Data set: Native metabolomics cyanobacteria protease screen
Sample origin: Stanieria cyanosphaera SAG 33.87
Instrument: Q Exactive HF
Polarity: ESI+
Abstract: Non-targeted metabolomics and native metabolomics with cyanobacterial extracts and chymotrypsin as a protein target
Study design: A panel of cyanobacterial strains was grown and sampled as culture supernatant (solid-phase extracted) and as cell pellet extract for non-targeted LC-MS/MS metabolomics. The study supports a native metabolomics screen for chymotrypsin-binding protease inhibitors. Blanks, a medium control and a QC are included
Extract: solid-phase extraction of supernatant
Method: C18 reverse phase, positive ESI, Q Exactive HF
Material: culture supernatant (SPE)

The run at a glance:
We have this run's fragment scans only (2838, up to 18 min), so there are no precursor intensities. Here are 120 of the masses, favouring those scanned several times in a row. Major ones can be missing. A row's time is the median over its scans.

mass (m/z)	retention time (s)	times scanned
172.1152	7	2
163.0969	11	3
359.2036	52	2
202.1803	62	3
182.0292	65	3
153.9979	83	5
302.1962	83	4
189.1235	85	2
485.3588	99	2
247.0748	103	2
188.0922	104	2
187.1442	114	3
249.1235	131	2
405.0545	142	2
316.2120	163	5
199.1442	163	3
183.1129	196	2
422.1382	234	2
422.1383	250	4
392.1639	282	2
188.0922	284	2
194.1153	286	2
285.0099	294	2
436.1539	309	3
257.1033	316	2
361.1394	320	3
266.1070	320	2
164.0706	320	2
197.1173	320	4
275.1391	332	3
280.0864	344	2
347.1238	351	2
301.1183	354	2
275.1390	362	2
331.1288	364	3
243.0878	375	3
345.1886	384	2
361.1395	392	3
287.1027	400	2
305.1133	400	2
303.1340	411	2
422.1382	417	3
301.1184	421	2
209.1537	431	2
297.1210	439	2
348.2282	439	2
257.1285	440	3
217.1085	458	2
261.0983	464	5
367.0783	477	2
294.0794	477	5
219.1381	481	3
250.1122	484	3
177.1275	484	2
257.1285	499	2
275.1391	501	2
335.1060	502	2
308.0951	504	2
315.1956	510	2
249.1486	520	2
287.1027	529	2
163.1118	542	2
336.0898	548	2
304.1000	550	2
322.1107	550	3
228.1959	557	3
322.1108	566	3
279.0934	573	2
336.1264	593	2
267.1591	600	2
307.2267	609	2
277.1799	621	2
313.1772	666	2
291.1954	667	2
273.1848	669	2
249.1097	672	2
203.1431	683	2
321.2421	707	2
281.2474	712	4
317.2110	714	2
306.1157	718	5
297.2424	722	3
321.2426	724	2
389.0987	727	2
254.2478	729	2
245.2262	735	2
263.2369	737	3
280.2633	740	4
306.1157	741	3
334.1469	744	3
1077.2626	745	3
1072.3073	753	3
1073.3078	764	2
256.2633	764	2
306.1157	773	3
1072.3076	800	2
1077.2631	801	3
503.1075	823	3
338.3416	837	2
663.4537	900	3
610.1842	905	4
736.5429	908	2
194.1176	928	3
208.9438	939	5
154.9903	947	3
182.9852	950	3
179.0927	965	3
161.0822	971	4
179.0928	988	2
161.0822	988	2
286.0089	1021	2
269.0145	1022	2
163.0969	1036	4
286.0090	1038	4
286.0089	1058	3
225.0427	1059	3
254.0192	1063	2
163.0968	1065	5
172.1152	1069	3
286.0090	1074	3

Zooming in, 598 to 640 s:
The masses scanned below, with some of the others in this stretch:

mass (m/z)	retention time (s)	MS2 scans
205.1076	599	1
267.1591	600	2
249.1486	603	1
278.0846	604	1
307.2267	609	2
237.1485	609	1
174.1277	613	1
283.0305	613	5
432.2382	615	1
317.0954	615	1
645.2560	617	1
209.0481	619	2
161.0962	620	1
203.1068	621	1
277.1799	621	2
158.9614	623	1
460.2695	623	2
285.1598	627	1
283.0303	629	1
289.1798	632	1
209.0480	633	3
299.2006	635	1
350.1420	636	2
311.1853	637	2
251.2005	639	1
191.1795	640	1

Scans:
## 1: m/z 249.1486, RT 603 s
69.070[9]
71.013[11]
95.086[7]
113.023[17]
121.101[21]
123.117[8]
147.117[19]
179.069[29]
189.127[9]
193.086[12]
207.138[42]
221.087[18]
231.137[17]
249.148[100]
Ion formula C15H21O3+; adduct and structure open. Estimated probability 1.00.

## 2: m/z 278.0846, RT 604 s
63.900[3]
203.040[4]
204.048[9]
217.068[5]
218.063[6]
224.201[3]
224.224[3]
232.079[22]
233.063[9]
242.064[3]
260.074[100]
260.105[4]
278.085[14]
Ion formula C14H16NO3S+; adduct and structure open. Estimated probability 0.99.

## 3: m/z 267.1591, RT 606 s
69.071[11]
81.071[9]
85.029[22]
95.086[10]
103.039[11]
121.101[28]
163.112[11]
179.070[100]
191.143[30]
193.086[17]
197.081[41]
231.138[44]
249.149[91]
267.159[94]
Ion formula C15H23O4+; adduct and structure open. Estimated probability 0.99.

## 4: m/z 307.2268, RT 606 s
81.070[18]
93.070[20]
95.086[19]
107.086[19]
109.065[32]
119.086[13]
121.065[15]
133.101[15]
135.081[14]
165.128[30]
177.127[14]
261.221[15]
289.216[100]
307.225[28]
Ion formula C19H31O3+; adduct and structure open. Estimated probability 1.00.

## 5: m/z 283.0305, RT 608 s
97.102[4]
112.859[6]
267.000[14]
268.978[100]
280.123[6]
Likely inorganic or metal-containing ion. Estimated probability 0.65.

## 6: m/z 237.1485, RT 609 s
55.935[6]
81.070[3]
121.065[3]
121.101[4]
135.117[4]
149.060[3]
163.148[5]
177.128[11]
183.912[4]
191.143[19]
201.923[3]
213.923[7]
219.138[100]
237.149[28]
Likely formula C14H20O3 ([M+H]+, ion C14H21O3+). Estimated probability 0.92.

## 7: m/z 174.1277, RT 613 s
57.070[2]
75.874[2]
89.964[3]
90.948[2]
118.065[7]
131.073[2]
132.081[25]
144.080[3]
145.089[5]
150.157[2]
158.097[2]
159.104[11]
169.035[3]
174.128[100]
Mass differences fit C3H6 to 132.081, C4H8 to 118.065. Tentatively 2,2,4-Trimethyl-1,2-dihydroquinoline, CC1=CC(C)(C)Nc2ccccc21 (C12H15N, [M+H]+). Estimated probability 0.60.
Ranked candidates for C12H15N [M+H]+:
- 2,2,4-Trimethyl-1,2-dihydroquinoline, CC1=CC(C)(C)Nc2ccccc21, p=0.60
- 3-tert-butyl-1H-indole, CC(C)(C)c1c[nH]c2ccccc12, p=0.06
- 2-tert-butyl-3H-indole, CC(C)(C)C1=Nc2ccccc2C1, p=0.04
- something else, p=0.30

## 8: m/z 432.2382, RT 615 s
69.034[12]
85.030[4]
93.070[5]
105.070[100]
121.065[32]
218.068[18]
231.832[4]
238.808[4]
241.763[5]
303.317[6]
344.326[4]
Best ion formula, uncertain: C24H34NO6+. Estimated probability 0.85.

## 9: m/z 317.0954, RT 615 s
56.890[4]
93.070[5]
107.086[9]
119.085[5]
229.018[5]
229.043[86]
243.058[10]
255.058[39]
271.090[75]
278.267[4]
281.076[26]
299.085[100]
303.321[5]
Mass differences fit H2O to 299.085, 2 H2O to 281.076, CH2O2 to 271.090. Likely formula C16H16N2O3S ([M+H]+, ion C16H17N2O3S+). Estimated probability 0.79.

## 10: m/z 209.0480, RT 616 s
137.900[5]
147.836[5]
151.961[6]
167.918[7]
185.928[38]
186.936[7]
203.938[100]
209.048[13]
Likely inorganic or metal-containing ion. This scan alone may not settle the call. Estimated probability 0.78.

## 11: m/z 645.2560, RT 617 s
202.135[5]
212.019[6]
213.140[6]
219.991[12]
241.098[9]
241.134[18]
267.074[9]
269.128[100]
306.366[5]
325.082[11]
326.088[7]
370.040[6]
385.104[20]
Likely formula C34H36N4O9 ([M+H]+, ion C34H37N4O9+).

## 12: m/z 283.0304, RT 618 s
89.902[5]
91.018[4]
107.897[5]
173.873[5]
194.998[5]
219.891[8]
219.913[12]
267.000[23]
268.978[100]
Likely inorganic or metal-containing ion. Estimated probability 0.65.

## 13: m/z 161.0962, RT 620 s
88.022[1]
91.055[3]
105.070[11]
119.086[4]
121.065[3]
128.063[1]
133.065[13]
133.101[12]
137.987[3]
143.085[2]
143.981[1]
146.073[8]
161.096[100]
Ion formula C11H13O+; adduct and structure open. Estimated probability 1.00.

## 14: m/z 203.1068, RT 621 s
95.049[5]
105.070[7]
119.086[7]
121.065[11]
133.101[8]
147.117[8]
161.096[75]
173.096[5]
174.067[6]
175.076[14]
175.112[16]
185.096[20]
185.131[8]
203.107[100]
Ion formula C13H15O2+; adduct and structure open. Estimated probability 0.97.

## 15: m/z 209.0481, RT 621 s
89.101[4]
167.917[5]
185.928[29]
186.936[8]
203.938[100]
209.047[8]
Likely inorganic or metal-containing ion. This scan alone may not settle the call. Estimated probability 0.78.

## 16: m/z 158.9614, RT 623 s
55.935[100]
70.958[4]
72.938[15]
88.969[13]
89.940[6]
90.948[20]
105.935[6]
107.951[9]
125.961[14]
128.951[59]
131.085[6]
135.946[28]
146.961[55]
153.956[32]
Likely salt cluster ion. Estimated probability 0.80.

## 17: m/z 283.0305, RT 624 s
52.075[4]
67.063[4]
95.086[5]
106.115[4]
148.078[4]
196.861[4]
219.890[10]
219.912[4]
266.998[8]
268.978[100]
Likely inorganic or metal-containing ion. This scan alone may not settle the call. Estimated probability 0.78.

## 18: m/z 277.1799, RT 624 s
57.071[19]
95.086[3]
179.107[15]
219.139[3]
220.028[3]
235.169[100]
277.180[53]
Mass differences fit C2H2O to 235.169. Tentatively (2,6-ditert-butyl-4-formylphenyl) acetate, CC(=O)Oc1c(C(C)(C)C)cc(C=O)cc1C(C)(C)C or a related isomer (C17H24O3, [M+H]+). Estimated probability 0.51.
Ranked candidates for C17H24O3 [M+H]+:
- (2,6-ditert-butyl-4-formylphenyl) acetate, CC(=O)Oc1c(C(C)(C)C)cc(C=O)cc1C(C)(C)C, p=0.21
- (2,4-ditert-butyl-6-formylphenyl) acetate, CC(=O)Oc1c(C=O)cc(C(C)(C)C)cc1C(C)(C)C, p=0.05
- (3,6-ditert-butyl-2-formylphenyl) acetate, CC(=O)Oc1c(C(C)(C)C)ccc(C(C)(C)C)c1C=O, p=0.03
- CC(=O)OC=C1C=C(C(C)(C)C)C(=O)C(C(C)(C)C)=C1, p=0.03
- something else, p=0.68

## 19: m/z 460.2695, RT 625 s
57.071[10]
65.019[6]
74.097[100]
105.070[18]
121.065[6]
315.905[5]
Fragments with one fitting formula: 121.065 C8H9O+, 105.070 C8H9+, 74.097 C4H12N+. Formula candidates: C26H38NO6+ 0.70. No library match.

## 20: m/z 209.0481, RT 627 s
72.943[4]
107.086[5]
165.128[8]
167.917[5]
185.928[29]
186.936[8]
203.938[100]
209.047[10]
Likely inorganic or metal-containing ion. This scan alone may not settle the call. Estimated probability 0.78.

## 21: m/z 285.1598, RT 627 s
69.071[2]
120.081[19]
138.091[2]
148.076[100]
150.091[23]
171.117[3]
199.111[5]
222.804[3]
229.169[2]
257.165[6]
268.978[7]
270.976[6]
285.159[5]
Likely formula C17H20N2O2 ([M+H]+, ion C17H21N2O2+). Estimated probability 0.70.

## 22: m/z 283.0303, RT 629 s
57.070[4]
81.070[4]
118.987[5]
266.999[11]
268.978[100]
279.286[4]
Likely inorganic or metal-containing ion. This scan alone may not settle the call. Estimated probability 0.78.

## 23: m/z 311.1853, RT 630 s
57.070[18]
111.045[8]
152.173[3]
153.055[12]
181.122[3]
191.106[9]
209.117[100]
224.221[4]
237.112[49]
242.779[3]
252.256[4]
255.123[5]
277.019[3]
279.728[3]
Likely formula C17H26O5 ([M+H]+, ion C17H27O5+). Estimated probability 0.81.

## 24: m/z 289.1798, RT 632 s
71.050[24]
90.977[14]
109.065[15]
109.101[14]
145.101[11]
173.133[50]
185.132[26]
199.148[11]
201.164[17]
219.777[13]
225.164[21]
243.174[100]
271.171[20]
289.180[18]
Likely formula C18H24O3 ([M+H]+, ion C18H25O3+). Estimated probability 0.84.

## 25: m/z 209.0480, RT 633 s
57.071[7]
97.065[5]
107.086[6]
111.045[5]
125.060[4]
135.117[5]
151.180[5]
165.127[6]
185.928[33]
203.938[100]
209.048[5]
Likely inorganic or metal-containing ion. Estimated probability 0.80.

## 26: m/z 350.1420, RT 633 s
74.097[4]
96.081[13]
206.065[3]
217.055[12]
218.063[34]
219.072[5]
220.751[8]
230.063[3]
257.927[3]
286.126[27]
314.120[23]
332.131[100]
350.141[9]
Mass differences fit H2O to 332.131, CH2O2 + H2O to 286.126. Best ion formula, uncertain: C18H24NO4S+. Estimated probability 0.58.

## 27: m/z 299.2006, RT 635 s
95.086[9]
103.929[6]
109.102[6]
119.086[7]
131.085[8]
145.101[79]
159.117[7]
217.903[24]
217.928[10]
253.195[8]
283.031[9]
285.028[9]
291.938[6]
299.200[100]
Ion formula C20H27O2+; adduct and structure open. Estimated probability 0.97.

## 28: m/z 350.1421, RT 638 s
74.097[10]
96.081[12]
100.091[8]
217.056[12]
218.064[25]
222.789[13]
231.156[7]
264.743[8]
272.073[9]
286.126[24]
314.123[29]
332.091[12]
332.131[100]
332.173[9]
Mass differences fit H2O to 332.131, 2 H2O to 314.123, CH2O2 + H2O to 286.126. Best ion formula, uncertain: C18H24NO4S+. Estimated probability 0.58.

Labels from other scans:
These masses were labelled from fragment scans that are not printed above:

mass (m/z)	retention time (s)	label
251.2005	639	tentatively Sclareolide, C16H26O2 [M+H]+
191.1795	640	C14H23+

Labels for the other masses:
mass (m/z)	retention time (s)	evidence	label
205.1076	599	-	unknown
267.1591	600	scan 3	C15H23O4+
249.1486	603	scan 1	C15H21O3+
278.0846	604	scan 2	C14H16NO3S+
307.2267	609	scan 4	C19H31O3+
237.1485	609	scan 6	probably C14H20O3 [M+H]+
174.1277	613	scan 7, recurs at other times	tentatively 2,2,4-Trimethyl-1,2-dihydroquinoline, C12H15N [M+H]+, usually a lab contaminant (perhaps background, or a peak's tail)
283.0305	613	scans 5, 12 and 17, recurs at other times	probably an inorganic or metal-containing ion (perhaps background, or a peak's tail)
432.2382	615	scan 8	tentatively C24H34NO6+
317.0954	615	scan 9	probably C16H16N2O3S [M+H]+
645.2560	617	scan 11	probably C34H36N4O9 [M+H]+
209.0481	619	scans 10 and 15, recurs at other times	probably an inorganic or metal-containing ion (perhaps background, or a peak's tail)
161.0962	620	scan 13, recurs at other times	C11H13O+ (perhaps background, or a peak's tail)
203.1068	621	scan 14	C13H15O2+
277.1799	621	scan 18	tentatively (2,6-ditert-butyl-4-formylphenyl) acetate or an isomer, C17H24O3 [M+H]+, usually a lab contaminant
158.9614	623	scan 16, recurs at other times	probably a salt cluster ion (perhaps background, or a peak's tail)
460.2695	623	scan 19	unknown
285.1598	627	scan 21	probably C17H20N2O2 [M+H]+
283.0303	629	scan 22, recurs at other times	probably an inorganic or metal-containing ion (perhaps background, or a peak's tail)
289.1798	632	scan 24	probably C18H24O3 [M+H]+
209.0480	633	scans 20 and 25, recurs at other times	probably an inorganic or metal-containing ion (perhaps background, or a peak's tail)
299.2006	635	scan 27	C20H27O2+
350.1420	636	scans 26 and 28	tentatively C18H24NO4S+
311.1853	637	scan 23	probably C17H26O5 [M+H]+